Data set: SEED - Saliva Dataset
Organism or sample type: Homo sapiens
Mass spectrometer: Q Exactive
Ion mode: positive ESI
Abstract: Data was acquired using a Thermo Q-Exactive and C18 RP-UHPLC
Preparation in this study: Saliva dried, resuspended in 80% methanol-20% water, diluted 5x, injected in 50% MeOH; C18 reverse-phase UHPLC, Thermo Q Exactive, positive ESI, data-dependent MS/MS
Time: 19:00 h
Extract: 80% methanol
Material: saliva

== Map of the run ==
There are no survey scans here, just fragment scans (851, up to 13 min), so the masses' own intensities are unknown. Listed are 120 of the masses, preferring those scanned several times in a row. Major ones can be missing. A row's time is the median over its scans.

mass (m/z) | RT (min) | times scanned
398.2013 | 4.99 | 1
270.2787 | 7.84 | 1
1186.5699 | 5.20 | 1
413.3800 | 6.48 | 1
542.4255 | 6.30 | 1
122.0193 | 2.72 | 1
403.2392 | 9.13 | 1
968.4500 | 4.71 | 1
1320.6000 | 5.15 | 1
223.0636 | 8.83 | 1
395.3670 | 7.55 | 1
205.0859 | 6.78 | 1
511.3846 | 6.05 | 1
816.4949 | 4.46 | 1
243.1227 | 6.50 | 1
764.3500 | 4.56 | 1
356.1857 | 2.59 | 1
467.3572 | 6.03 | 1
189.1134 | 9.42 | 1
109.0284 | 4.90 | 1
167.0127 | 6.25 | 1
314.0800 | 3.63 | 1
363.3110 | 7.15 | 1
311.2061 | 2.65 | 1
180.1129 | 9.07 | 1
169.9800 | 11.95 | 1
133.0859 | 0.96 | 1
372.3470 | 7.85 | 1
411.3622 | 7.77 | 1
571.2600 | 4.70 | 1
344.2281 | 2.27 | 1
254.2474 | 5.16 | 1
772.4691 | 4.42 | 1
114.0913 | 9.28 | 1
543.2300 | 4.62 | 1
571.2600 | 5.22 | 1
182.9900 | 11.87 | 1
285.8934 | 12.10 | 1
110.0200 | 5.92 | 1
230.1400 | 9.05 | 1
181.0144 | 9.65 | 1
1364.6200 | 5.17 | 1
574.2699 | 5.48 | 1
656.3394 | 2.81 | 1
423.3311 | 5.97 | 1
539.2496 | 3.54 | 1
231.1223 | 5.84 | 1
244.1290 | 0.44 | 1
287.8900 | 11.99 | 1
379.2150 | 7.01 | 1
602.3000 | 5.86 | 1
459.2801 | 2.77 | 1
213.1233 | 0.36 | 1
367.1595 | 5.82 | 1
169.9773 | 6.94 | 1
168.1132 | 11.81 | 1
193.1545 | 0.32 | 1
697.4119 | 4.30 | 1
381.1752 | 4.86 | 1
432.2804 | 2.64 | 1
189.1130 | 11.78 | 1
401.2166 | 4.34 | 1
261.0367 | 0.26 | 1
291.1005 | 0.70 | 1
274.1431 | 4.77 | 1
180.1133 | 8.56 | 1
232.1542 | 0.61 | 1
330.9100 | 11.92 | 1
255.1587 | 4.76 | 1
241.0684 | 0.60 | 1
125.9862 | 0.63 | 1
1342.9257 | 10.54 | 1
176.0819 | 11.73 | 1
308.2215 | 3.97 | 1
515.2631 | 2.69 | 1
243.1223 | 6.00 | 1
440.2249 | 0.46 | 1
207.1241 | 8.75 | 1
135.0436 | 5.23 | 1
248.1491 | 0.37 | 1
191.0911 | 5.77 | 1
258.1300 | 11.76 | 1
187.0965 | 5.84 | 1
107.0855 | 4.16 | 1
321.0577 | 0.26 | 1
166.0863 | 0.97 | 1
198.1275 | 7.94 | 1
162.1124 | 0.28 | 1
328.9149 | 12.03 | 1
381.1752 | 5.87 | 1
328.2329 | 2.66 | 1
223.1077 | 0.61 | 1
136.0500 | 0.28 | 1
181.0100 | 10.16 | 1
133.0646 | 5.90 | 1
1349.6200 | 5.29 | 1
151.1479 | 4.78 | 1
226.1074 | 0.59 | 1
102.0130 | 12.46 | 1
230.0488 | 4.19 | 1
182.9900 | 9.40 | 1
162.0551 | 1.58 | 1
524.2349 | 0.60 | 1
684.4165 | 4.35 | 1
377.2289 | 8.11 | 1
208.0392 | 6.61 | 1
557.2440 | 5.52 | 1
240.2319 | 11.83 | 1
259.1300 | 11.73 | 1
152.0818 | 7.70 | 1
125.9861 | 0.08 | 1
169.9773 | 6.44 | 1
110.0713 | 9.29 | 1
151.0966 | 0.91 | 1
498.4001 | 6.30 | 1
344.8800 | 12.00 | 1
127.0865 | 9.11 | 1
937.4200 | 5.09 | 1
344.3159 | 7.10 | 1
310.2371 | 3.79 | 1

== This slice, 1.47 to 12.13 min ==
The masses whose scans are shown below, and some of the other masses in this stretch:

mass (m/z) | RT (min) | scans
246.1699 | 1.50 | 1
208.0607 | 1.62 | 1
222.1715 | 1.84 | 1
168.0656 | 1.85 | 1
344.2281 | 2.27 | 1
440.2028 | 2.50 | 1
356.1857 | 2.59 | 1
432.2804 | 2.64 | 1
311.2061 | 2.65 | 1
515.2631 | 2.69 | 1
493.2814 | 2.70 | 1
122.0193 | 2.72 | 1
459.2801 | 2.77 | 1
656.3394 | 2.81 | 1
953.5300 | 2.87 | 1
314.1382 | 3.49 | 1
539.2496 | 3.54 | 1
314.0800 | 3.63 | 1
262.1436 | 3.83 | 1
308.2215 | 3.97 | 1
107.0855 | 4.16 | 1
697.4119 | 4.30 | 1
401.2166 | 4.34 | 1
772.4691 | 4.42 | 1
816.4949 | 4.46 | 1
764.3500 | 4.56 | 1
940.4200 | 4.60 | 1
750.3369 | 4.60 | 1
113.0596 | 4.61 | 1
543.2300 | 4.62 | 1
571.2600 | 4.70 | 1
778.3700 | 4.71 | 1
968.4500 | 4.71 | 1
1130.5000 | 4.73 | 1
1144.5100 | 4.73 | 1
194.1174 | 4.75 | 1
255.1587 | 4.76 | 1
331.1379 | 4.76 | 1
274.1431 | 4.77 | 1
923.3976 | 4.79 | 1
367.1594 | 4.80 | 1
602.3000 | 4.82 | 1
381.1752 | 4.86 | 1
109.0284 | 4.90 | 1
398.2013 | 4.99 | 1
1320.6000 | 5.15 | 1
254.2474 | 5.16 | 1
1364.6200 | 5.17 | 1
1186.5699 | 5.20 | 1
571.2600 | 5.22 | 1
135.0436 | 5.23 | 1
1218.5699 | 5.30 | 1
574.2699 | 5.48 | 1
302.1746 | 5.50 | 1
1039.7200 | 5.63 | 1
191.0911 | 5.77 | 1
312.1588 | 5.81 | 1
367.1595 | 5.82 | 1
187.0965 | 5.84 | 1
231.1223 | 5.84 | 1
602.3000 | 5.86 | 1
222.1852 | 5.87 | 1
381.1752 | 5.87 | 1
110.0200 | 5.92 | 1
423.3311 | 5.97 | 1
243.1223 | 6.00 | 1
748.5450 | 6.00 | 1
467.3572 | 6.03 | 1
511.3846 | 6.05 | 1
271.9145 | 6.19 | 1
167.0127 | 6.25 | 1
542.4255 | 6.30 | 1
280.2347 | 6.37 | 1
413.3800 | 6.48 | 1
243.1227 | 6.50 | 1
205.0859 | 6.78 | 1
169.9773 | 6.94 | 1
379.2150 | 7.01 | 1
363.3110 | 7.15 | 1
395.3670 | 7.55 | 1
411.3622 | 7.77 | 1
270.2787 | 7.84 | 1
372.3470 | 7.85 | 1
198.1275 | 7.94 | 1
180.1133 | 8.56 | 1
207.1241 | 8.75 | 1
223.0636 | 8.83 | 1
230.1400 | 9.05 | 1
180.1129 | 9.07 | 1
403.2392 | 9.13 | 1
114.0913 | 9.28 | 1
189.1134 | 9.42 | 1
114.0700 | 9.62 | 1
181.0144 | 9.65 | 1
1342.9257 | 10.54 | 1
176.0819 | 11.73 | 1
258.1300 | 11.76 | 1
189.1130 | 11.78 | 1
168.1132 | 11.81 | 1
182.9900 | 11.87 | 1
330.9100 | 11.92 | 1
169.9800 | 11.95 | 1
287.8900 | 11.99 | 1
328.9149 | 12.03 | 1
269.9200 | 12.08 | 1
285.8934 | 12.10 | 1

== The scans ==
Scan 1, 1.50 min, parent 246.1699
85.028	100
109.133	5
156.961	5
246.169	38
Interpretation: The ion is C12H24NO4+. Estimated probability 0.93.
Annotated peaks: 85.028 = C4H5O2+; 246.169 = C12H24NO4+ (precursor)

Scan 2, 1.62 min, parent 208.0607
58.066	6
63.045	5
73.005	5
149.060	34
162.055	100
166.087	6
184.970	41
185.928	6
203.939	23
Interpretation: Ion C10H10NO4+, likely [M+H]+ of C10H9NO4; structure open. Estimated probability 0.92.
Annotated peaks: 149.060 = C9H9O2+ loss of CHNO2; 162.055 = C9H8NO2+ loss of CH2O2

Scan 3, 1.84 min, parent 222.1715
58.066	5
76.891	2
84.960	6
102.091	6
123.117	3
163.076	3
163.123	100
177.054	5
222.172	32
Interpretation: Ion C11H20N5+, likely [M+H]+ of C11H19N5; structure open. Estimated probability 0.74.
Annotated peaks: 58.066 = C3H8N+; 163.123 = C10H15N2+ loss of CH5N3; 222.172 = C11H20N5+ (precursor)

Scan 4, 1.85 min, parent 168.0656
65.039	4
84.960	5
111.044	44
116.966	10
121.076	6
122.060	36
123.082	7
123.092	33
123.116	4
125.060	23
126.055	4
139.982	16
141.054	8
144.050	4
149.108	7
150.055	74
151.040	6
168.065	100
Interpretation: Ion C8H10NO3+, likely [M+H]+ of C8H9NO3; structure open. Estimated probability 0.94.
Annotated peaks: 65.039 = C5H5+; 111.044 = C6H7O2+ loss of C2H3NO; 122.060 = C7H8NO+ loss of CH2O2; 125.060 = C7H9O2+ loss of HNCO; 126.055 = C6H8NO2+ loss of C2H2O; 141.054 = C7H9O3+ loss of HCN; 150.055 = C8H8NO2+ loss of H2O; 151.040 = C8H7O3+ loss of NH3; 168.065 = C8H10NO3+ (precursor)

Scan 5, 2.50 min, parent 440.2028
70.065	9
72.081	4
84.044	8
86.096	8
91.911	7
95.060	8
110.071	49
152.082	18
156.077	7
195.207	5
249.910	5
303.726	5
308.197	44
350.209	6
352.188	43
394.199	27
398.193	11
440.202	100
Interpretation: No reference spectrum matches. Ranked ion formulas (unconfirmed): C20H30N3O8+, score 0.74. If right, neutral C20H29N3O8, [M+H]+. Under C20H30N3O8+: fragment formulas: 398.193 C18H28N3O7+, 394.199 C19H28N3O6+, 352.188 C17H26N3O5+, 308.197 C16H26N3O3+, 156.077 C6H10N3O2+, 152.082 C7H10N3O+, 110.071 C5H8N3+, 95.060 C5H7N2+, 86.096 C5H12N+, 84.044 C4H6NO+, 72.081 C4H10N+, 70.065 C4H8N+. Precursor loses C2H2O to 398.193, CH2O2 to 394.199.

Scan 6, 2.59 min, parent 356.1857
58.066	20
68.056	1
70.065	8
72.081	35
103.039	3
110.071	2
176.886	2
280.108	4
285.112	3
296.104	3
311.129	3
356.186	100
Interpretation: The ion is C21H26NO4+. Estimated probability 0.99.
Annotated peaks: 58.066 = C3H8N+; 70.065 = C4H8N+; 72.081 = C4H10N+; 103.039 = C4H7O3+; 285.112 = C17H17O4+ loss of C4H9N; 311.129 = C19H19O4+ loss of C2H7N; 356.186 = C21H26NO4+ (precursor)

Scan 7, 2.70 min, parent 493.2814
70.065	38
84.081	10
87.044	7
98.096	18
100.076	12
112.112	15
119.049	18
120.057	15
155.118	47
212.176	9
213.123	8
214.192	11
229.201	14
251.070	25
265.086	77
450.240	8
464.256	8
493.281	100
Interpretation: [M+H]+ of C28H36N4O4; a weak lead is O=C1C2c3cc(ccc3OC2c2ccc(O)cc2)C2CC(O)=NCCCN1CCCCNCCCN2 or something close to it. Estimated probability 0.51. Class: 2-arylbenzofuran flavonoids.
Annotated peaks: 70.065 = C4H8N+; 84.081 = C5H10N+; 87.044 = C4H7O2+; 98.096 = C6H12N+; 100.076 = C5H10NO+; 112.112 = C7H14N+; 119.049 = C8H7O+; 120.057 = C8H8O+•; 155.118 = C8H15N2O+; 212.176 = C11H22N3O+; 213.123 = C10H17N2O3+; 214.192 = C11H24N3O+; 251.070 = C16H11O3+; 265.086 = C17H13O3+; 450.240 = C26H32N3O4+ loss of C2H5N; 464.256 = C27H34N3O4+ loss of CH3N; 493.281 = C28H37N4O4+ (precursor)
Possible structures for C28H36N4O4 [M+H]+ (probability): 0.35 O=C1C2c3cc(ccc3OC2c2ccc(O)cc2)C2CC(O)=NCCCN1CCCCNCCCN2; 0.12 O=C1CC2NCCCNCCCCN(CCCN1)C(=O)C=Cc1ccc(O)c(c1)Oc1ccc2cc1; 0.11 O=C1CC2NCCCNCCCCN(CCCN1)C(=O)C1c3c(cccc32)OC1c1ccc(O)cc1; 0.06 O=C1CC2NCCCCNCCCN(CCCN1)C(=O)C1c3cc2ccc3OC1c1ccc(O)cc1; 0.36 other

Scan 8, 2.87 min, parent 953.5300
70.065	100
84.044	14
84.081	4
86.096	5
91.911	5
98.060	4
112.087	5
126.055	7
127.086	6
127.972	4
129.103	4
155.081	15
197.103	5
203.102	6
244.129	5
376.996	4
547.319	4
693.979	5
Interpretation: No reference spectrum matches. Formula: undetermined. Fragments with one fitting formula: 155.081 C7H11N2O2+, 112.087 C5H10N3+, 84.044 C4H6NO+, 70.065 C4H8N+. Commonly read as 70.065 (proline immonium), though other structures fit.

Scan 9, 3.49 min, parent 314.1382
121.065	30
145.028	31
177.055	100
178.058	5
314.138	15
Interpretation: The ion is C18H20NO4+. Estimated probability 1.00. Class: Phenols.
Annotated peaks: 121.065 = C8H9O+; 145.028 = C9H5O2+; 177.055 = C10H9O3+; 314.138 = C18H20NO4+ (precursor)

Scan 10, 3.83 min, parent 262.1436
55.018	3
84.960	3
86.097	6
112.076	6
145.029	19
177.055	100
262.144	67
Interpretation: The ion is C15H20NO3+. Estimated probability 1.00. Class: Cinnamic acids and derivatives.
Annotated peaks: 86.097 = C5H12N+; 112.076 = C6H10NO+; 145.029 = C9H5O2+; 177.055 = C10H9O3+ loss of C5H11N; 262.144 = C15H20NO3+ (precursor)

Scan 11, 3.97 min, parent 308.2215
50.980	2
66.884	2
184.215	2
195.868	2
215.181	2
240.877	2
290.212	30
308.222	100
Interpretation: The ion is C18H30NO3+. Estimated probability 0.97.
Annotated peaks: 290.212 = C18H28NO2+ loss of H2O; 308.222 = C18H30NO3+ (precursor)
Possible structures for C18H29NO3 [M+H]+ (probability): 0.17 O=C(O)CC1(CN2CC3(CCCCC3)CC2=O)CCCCC1; 0.83 other

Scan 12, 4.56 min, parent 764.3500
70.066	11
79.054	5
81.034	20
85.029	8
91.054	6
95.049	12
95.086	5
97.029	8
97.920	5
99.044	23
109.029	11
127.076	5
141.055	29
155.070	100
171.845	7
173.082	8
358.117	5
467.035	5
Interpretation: Ion C31H58NO20+, likely [M+NH4]+ of C31H54O20; structure open. Estimated probability 0.82.
Annotated peaks: 79.054 = C6H7+; 81.034 = C5H5O+; 85.029 = C4H5O2+; 91.054 = C7H7+; 95.049 = C6H7O+; 95.086 = C7H11+; 97.029 = C5H5O2+; 99.044 = C5H7O2+; 109.029 = C6H5O2+; 127.076 = C7H11O2+; 141.055 = C7H9O3+; 155.070 = C8H11O3+; 173.082 = C8H13O4+

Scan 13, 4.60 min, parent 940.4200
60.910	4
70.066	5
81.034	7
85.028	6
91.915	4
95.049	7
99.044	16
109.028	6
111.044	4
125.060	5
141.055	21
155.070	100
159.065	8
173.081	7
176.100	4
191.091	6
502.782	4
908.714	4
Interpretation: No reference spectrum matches. Formula: undetermined. Fragments with one fitting formula: 155.070 C8H11O3+, 141.055 C7H9O3+, 125.060 C7H9O2+, 95.049 C6H7O+, 85.028 C4H5O2+, 81.034 C5H5O+, 70.066 C4H8N+.

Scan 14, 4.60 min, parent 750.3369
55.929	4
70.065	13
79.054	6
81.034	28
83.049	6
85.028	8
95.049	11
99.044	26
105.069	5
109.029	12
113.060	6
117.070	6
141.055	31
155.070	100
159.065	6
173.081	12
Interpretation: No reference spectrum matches. Formula: undetermined. Fragments with one fitting formula: 141.055 C7H9O3+, 117.070 C9H9+, 113.060 C6H9O2+, 109.029 C6H5O2+, 99.044 C5H7O2+, 95.049 C6H7O+, 85.028 C4H5O2+, 83.049 C5H7O+, 81.034 C5H5O+, 79.054 C6H7+, 70.065 C4H8N+.

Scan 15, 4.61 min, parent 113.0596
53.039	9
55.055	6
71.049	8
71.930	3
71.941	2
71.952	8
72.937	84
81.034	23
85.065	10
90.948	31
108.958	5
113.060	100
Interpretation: Ion C6H9O2+, likely [M+H]+ of C6H8O2; structure open.

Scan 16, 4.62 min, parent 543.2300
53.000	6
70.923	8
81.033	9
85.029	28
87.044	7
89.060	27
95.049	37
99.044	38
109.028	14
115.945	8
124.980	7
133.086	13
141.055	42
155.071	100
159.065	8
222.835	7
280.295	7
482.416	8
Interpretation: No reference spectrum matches. Formula: undetermined. Fragments with one fitting formula: 155.071 C8H11O3+, 141.055 C7H9O3+, 133.086 C6H13O3+, 99.044 C5H7O2+, 95.049 C6H7O+, 89.060 C4H9O2+, 87.044 C4H7O2+, 85.029 C4H5O2+, 81.033 C5H5O+. Commonly read as 89.060 (polyethylene glycol unit), though other structures fit.

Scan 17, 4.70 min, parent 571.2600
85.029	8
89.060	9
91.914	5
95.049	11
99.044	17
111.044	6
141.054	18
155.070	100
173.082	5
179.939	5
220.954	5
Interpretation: Ion formula probably C24H43O15+. Estimated probability 0.82.
Annotated peaks: 85.029 = C4H5O2+; 89.060 = C4H9O2+; 95.049 = C6H7O+; 99.044 = C5H7O2+; 111.044 = C6H7O2+; 141.054 = C7H9O3+; 155.070 = C8H11O3+; 173.082 = C8H13O4+

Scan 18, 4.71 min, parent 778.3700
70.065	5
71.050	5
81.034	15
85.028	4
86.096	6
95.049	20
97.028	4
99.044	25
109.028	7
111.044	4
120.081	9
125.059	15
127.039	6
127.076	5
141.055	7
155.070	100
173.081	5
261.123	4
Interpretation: Ion formula probably C32H60NO20+. Estimated probability 0.66.
Annotated peaks: 71.050 = C4H7O+; 81.034 = C5H5O+; 85.028 = C4H5O2+; 95.049 = C6H7O+; 97.028 = C5H5O2+; 99.044 = C5H7O2+; 109.028 = C6H5O2+; 111.044 = C6H7O2+; 125.059 = C7H9O2+; 127.039 = C6H7O3+; 127.076 = C7H11O2+; 141.055 = C7H9O3+; 155.070 = C8H11O3+; 173.081 = C8H13O4+

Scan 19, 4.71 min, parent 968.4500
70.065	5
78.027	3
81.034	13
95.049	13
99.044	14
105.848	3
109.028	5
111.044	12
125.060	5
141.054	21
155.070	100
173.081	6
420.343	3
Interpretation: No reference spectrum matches. Formula: undetermined. Fragments with one fitting formula: 155.070 C8H11O3+, 125.060 C7H9O2+, 111.044 C6H7O2+, 99.044 C5H7O2+, 95.049 C6H7O+, 81.034 C5H5O+.

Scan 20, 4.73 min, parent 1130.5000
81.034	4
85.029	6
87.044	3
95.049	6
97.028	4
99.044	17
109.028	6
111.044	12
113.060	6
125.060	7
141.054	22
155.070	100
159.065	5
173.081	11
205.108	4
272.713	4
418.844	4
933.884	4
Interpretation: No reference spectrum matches. Formula: undetermined. Fragments with one fitting formula: 155.070 C8H11O3+, 125.060 C7H9O2+, 113.060 C6H9O2+, 111.044 C6H7O2+, 109.028 C6H5O2+, 99.044 C5H7O2+, 95.049 C6H7O+, 85.029 C4H5O2+.

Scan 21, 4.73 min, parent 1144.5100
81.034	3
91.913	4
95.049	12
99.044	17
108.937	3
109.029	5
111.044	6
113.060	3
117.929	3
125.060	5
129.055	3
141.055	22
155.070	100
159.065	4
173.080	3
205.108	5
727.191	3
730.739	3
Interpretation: Ion formula probably C54H82NO25+. This ion alone may not settle the call. Estimated probability 0.71.
Annotated peaks: 95.049 = C6H7O+; 99.044 = C5H7O2+; 109.029 = C6H5O2+; 111.044 = C6H7O2+; 125.060 = C7H9O2+; 141.055 = C7H9O3+; 155.070 = C8H11O3+; 159.065 = C7H11O4+; 205.108 = C9H17O5+

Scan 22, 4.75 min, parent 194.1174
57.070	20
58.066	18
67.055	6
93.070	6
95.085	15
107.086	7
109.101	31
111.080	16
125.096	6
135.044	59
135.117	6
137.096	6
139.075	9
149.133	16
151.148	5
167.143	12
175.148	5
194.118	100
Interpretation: Ion C11H16NO2+, likely [M]+ of C11H16NO2; structure open. Estimated probability 0.80.
Annotated peaks: 57.070 = C4H9+; 58.066 = C3H8N+; 67.055 = C5H7+; 93.070 = C7H9+; 95.085 = C7H11+ loss of C4H5NO2; 107.086 = C8H11+ loss of C3H5NO2; 109.101 = C8H13+ loss of C3H3NO2; 111.080 = C7H11O+ loss of C4H5NO; 125.096 = C8H13O+ loss of C3H3NO; 135.044 = C8H7O2+ loss of C3H9N; 135.117 = C10H15+ loss of CHNO2; 137.096 = C9H13O+ loss of C2H3NO; 139.075 = C8H11O2+ loss of C3H5N; 194.118 = C11H16NO2+ (precursor)
Possible structures for C11H16NO2 [M]+ (probability): 0.46 (4-carboxyphenyl)methyl-trimethylazanium, C[N+](C)(C)Cc1ccc(C(=O)O)cc1; 0.54 other

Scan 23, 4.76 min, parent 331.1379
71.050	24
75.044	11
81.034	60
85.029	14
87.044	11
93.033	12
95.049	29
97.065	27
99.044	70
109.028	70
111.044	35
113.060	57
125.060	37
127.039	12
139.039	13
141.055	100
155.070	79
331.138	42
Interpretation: Ion formula probably C15H23O8+. Estimated probability 0.59.
Annotated peaks: 71.050 = C4H7O+; 75.044 = C3H7O2+; 81.034 = C5H5O+; 85.029 = C4H5O2+; 87.044 = C4H7O2+; 93.033 = C6H5O+; 95.049 = C6H7O+; 97.065 = C6H9O+; 99.044 = C5H7O2+; 109.028 = C6H5O2+; 111.044 = C6H7O2+; 113.060 = C6H9O2+; 125.060 = C7H9O2+; 127.039 = C6H7O3+; 139.039 = C7H7O3+; 141.055 = C7H9O3+; 155.070 = C8H11O3+; 331.138 = C15H23O8+ (precursor)

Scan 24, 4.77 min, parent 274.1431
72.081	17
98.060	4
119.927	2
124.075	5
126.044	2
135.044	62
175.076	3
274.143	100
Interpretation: [M+H]+ of C16H19NO3; best candidate, uncertain: Piperamide-C5:1, O=C(C=CCCc1ccc2c(c1)OCO2)N1CCCC1. Estimated probability 0.67. Class: Benzodioxoles.
Annotated peaks: 72.081 = C4H10N+; 98.060 = C5H8NO+; 124.075 = C7H10NO+; 135.044 = C8H7O2+; 175.076 = C11H11O2+ loss of C5H9NO; 274.143 = C16H20NO3+ (precursor)
Possible structures for C16H19NO3 [M+H]+ (probability): 0.67 Piperamide-C5:1, O=C(C=CCCc1ccc2c(c1)OCO2)N1CCCC1; 0.33 other

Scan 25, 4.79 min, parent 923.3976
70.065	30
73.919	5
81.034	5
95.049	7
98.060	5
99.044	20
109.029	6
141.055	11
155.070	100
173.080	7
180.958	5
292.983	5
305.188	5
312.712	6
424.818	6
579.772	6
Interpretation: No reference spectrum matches. Formula: undetermined. Fragments with one fitting formula: 155.070 C8H11O3+, 141.055 C7H9O3+, 109.029 C6H5O2+, 99.044 C5H7O2+, 95.049 C6H7O+, 70.065 C4H8N+. Commonly read as 70.065 (proline immonium), though other structures fit.

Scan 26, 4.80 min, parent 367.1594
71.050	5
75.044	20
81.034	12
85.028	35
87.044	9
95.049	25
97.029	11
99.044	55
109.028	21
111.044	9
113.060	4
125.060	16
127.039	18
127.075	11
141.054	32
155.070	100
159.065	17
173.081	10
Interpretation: Ion formula probably C15H27O10+. Estimated probability 0.88.
Annotated peaks: 71.050 = C4H7O+; 75.044 = C3H7O2+; 81.034 = C5H5O+; 85.028 = C4H5O2+; 87.044 = C4H7O2+; 95.049 = C6H7O+; 97.029 = C5H5O2+; 99.044 = C5H7O2+; 109.028 = C6H5O2+; 111.044 = C6H7O2+; 125.060 = C7H9O2+; 127.039 = C6H7O3+; 127.075 = C7H11O2+; 141.054 = C7H9O3+; 155.070 = C8H11O3+; 159.065 = C7H11O4+; 173.081 = C8H13O4+

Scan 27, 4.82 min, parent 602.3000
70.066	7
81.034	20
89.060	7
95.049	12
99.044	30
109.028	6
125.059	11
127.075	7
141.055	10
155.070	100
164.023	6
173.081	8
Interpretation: Ion C25H48NO15+, likely [M+NH4]+ of C25H44O15; structure open. Estimated probability 0.88.
Annotated peaks: 81.034 = C5H5O+; 89.060 = C4H9O2+; 95.049 = C6H7O+; 99.044 = C5H7O2+; 109.028 = C6H5O2+; 125.059 = C7H9O2+; 127.075 = C7H11O2+; 141.055 = C7H9O3+; 155.070 = C8H11O3+; 173.081 = C8H13O4+

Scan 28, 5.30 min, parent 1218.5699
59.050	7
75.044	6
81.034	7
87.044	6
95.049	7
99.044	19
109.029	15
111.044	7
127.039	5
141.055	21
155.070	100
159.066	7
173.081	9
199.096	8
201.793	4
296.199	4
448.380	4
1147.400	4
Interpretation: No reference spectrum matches. Formula: undetermined. Fragments with one fitting formula: 155.070 C8H11O3+, 141.055 C7H9O3+, 111.044 C6H7O2+, 109.029 C6H5O2+, 99.044 C5H7O2+, 87.044 C4H7O2+, 81.034 C5H5O+, 75.044 C3H7O2+, 59.050 C3H7O+.

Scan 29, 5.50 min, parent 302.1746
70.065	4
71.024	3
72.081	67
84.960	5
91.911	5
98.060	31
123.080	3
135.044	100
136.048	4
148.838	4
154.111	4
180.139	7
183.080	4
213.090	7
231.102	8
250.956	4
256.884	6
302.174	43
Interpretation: [M+H]+ of C18H23NO3; best candidate, uncertain: Piperamide-C7:1, O=C(CCCCC=Cc1ccc2c(c1)OCO2)N1CCCC1. Estimated probability 0.62. Class: Benzodioxoles.
Annotated peaks: 70.065 = C4H8N+; 72.081 = C4H10N+; 98.060 = C5H8NO+; 135.044 = C8H7O2+; 180.139 = C11H18NO+; 231.102 = C14H15O3+ loss of C4H9N; 302.174 = C18H24NO3+ (precursor)
Possible structures for C18H23NO3 [M+H]+ (probability): 0.62 Piperamide-C7:1, O=C(CCCCC=Cc1ccc2c(c1)OCO2)N1CCCC1; 0.38 other

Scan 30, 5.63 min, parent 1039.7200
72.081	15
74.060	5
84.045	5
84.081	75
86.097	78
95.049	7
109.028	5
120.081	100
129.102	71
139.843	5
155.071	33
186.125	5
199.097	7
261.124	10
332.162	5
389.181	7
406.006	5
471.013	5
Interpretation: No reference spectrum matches. Formula: undetermined. Fragments with one fitting formula: 155.071 C8H11O3+, 129.102 C6H13N2O+, 120.081 C8H10N+, 95.049 C6H7O+, 86.097 C5H12N+, 84.081 C5H10N+, 84.045 C4H6NO+, 72.081 C4H10N+. Commonly read as 120.081 (phenylalanine immonium), 86.097 (leucine or isoleucine immonium), 84.081 (lysine or pipecolate immonium), though other structures fit.

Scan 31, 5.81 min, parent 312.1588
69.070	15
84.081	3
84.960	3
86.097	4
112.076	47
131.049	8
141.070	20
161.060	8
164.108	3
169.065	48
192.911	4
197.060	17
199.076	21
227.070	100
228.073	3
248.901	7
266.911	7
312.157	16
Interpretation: Likely Piperettine, O=C(C=CC=CC=Cc1ccc2c(c1)OCO2)N1CCCCC1 (C19H21NO3, [M+H]+). Estimated probability 0.71. Class: Benzodioxoles.
Annotated peaks: 69.070 = C5H9+; 86.097 = C5H12N+ (*N1CCCCC1); 112.076 = C6H10NO+ (*C(=O)N1CCCCC1); 131.049 = C9H7O+; 141.070 = C11H9+; 161.060 = C10H9O2+; 169.065 = C12H9O+; 197.060 = C13H9O2+; 199.076 = C13H11O2+ (*C=CC=CC=Cc1ccc2c(c1)OCO2); 227.070 = C14H11O3+ (*C(=O)C=CC=CC=Cc1ccc2c(c1)OCO2); 312.157 = C19H22NO3+ (precursor)
Possible structures for C19H21NO3 [M+H]+ (probability): 0.71 Piperettine, O=C(C=CC=CC=Cc1ccc2c(c1)OCO2)N1CCCCC1; 0.29 other

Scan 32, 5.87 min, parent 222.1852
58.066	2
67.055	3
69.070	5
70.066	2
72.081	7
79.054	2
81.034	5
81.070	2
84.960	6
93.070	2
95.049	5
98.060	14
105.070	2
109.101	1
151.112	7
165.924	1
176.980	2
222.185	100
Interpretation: Likely the lipid FA 10:2 amide of pyrrolidine (C14H23NO, [M+H]+). Estimated probability 0.79.
Annotated peaks: 58.066 = C3H8N+; 67.055 = C5H7+; 69.070 = C5H9+; 70.066 = C4H8N+; 72.081 = C4H10N+; 79.054 = C6H7+; 81.034 = C5H5O+; 81.070 = C6H9+; 93.070 = C7H9+; 95.049 = C6H7O+; 98.060 = C5H8NO+; 105.070 = C8H9+; 109.101 = C8H13+; 151.112 = C10H15O+ loss of C4H9N; 222.185 = C14H24NO+ (precursor)

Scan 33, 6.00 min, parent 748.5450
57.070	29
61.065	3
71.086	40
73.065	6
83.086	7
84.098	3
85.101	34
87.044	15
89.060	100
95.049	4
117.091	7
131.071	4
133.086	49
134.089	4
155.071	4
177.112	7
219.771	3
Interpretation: [M+NH4]+ of C36H74O14; a weak lead is CCCCCCCCCCOCCOCCOCCOCCOCCOCCOCCOCCOCCOCCOCCOCCOCCO or something close to it. Estimated probability 0.60. Class: Organooxygen compounds.
Annotated peaks: 57.070 = C4H9+; 71.086 = C5H11+; 73.065 = C4H9O+; 83.086 = C6H11+; 85.101 = C6H13+; 87.044 = C4H7O2+; 89.060 = C4H9O2+; 117.091 = C6H13O2+; 131.071 = C6H11O3+; 133.086 = C6H13O3+; 177.112 = C8H17O4+

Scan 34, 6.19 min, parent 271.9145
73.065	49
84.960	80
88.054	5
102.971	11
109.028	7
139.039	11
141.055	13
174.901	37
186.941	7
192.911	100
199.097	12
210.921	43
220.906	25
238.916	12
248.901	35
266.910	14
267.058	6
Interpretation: Likely inorganic or metal-containing ion. Estimated probability 0.80.

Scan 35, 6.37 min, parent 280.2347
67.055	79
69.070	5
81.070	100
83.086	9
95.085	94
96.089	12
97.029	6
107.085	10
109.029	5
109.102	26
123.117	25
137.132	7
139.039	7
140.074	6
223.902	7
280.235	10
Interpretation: Ion formula probably C18H31O2+. The selected precursor is its M+1 isotope peak. Estimated probability 0.82.

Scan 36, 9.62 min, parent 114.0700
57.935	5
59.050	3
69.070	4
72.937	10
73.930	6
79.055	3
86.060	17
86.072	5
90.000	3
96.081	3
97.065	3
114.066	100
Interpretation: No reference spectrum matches. Formula: undetermined. Fragments with one fitting formula: 59.050 C3H7O+.

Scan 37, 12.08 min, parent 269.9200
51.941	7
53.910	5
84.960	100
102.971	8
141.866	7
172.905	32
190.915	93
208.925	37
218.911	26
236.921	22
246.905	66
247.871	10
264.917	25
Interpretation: Likely inorganic or metal-containing ion. Estimated probability 0.80.

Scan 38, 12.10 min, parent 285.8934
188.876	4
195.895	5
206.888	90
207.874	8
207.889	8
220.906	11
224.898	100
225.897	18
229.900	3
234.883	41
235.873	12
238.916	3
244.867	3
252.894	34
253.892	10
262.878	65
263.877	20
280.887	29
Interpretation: Likely inorganic or metal-containing ion. Estimated probability 0.80.

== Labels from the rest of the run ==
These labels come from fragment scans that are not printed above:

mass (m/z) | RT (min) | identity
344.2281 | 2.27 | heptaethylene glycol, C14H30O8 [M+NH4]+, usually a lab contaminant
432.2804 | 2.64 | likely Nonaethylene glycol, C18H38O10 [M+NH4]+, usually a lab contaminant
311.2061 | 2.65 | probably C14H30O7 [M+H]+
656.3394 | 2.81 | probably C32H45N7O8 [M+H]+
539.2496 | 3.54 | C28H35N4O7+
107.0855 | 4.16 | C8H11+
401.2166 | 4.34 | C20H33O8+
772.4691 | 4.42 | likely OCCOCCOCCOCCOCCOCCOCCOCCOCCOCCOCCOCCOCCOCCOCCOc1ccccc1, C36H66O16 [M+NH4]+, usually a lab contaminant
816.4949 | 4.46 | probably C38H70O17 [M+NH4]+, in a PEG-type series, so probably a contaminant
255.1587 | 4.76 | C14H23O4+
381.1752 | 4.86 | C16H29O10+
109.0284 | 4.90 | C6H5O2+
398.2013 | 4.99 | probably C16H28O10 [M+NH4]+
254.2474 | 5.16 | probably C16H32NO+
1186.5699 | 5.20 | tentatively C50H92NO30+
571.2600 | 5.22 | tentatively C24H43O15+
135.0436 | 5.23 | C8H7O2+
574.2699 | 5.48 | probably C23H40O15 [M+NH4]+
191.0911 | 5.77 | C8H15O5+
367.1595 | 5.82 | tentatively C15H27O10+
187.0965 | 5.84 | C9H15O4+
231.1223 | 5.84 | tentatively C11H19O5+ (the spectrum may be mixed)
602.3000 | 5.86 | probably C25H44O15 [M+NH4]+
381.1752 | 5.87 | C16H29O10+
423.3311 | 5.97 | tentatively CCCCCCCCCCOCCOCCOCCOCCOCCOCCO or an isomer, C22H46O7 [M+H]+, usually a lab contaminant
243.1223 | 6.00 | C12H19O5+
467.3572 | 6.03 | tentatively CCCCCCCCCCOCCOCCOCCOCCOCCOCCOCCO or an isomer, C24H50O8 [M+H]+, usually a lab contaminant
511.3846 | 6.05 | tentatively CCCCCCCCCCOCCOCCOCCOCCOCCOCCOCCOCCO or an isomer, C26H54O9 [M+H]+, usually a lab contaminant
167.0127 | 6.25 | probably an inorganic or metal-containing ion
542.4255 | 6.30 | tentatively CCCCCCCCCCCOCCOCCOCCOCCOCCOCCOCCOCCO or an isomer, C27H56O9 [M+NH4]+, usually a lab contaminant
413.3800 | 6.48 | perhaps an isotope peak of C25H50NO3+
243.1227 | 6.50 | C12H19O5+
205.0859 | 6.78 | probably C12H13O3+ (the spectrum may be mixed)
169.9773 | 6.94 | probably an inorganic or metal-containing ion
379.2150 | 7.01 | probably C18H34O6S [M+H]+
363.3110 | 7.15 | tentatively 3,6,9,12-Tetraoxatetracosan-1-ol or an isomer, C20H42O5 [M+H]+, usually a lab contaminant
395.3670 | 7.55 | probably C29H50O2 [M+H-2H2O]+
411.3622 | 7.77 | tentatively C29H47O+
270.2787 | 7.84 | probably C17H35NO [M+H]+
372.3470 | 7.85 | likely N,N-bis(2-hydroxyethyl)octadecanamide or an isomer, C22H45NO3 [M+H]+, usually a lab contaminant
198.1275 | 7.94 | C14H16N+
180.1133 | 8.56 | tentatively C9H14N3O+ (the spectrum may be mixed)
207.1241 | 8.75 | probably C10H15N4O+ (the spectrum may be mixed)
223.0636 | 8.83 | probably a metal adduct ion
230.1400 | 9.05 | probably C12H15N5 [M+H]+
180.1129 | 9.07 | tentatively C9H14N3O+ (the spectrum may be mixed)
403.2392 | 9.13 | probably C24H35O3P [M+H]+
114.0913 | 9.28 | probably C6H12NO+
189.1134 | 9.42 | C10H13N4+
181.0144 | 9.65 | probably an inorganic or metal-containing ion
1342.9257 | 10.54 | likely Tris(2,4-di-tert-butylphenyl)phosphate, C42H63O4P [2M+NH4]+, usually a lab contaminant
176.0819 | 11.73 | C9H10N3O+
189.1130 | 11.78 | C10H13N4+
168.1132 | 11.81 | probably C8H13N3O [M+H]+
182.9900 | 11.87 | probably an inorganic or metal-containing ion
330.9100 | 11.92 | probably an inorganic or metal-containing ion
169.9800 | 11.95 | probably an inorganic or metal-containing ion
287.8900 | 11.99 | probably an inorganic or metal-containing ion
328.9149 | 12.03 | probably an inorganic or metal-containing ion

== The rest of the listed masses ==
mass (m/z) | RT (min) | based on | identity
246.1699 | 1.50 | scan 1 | C12H24NO4+
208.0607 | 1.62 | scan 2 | probably C10H9NO4 [M+H]+
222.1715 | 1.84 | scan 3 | probably C11H19N5 [M+H]+
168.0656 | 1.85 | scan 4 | probably C8H9NO3 [M+H]+
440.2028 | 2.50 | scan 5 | not assigned
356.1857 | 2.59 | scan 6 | C21H26NO4+
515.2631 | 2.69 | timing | probably [M+Na]+ of the molecule that gives 493.2814 (C28H36N4O4)
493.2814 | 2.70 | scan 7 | tentatively O=C1C2c3cc(ccc3OC2c2ccc(O)cc2)C2CC(O)=NCCCN1CCCCNCCCN2 or an isomer, C28H36N4O4 [M+H]+
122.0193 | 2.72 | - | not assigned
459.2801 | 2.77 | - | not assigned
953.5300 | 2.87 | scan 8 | not assigned
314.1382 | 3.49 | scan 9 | C18H20NO4+
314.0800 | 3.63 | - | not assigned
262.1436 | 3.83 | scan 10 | C15H20NO3+
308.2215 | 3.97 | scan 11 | C18H30NO3+
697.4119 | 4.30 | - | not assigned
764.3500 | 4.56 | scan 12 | probably C31H54O20 [M+NH4]+
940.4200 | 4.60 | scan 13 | not assigned
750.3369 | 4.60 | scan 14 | not assigned
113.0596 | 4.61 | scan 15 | probably C6H8O2 [M+H]+
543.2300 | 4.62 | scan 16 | not assigned
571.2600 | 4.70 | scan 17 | tentatively C24H43O15+
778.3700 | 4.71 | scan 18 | tentatively C32H60NO20+
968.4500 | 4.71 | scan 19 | not assigned
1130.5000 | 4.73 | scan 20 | not assigned
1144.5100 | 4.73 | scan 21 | tentatively C54H82NO25+
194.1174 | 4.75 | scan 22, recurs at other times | probably C11H16NO2 [M]+ (perhaps background, or a peak's tail)
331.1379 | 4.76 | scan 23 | tentatively C15H23O8+
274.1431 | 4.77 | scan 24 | tentatively Piperamide-C5:1, C16H19NO3 [M+H]+
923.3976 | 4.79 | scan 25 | not assigned
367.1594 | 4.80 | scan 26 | tentatively C15H27O10+
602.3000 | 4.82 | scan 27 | probably C25H44O15 [M+NH4]+
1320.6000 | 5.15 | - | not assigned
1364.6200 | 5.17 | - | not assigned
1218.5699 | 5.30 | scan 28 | not assigned
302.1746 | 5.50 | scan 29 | tentatively Piperamide-C7:1, C18H23NO3 [M+H]+
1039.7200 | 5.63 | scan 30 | not assigned
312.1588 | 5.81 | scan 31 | likely Piperettine, C19H21NO3 [M+H]+
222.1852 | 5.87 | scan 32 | likely FA 10:2 amide of pyrrolidine, C14H23NO [M+H]+
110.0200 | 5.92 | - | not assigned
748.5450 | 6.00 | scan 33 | tentatively CCCCCCCCCCOCCOCCOCCOCCOCCOCCOCCOCCOCCOCCOCCOCCOCCO or an isomer, C36H74O14 [M+NH4]+, usually a lab contaminant
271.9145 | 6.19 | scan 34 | probably an inorganic or metal-containing ion
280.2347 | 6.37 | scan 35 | perhaps an isotope peak of C18H31O2+
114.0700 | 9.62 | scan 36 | not assigned
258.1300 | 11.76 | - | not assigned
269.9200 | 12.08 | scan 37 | probably an inorganic or metal-containing ion
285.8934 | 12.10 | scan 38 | probably an inorganic or metal-containing ion

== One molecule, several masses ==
- At 2.70 min, 2 masses probably come from one molecule, tentatively O=C1C2c3cc(ccc3OC2c2ccc(O)cc2)C2CC(O)=NCCCN1CCCCNCCCN2 or an isomer (C28H36N4O4): 493.2814 [M+H]+ and 515.2631 [M+Na]+.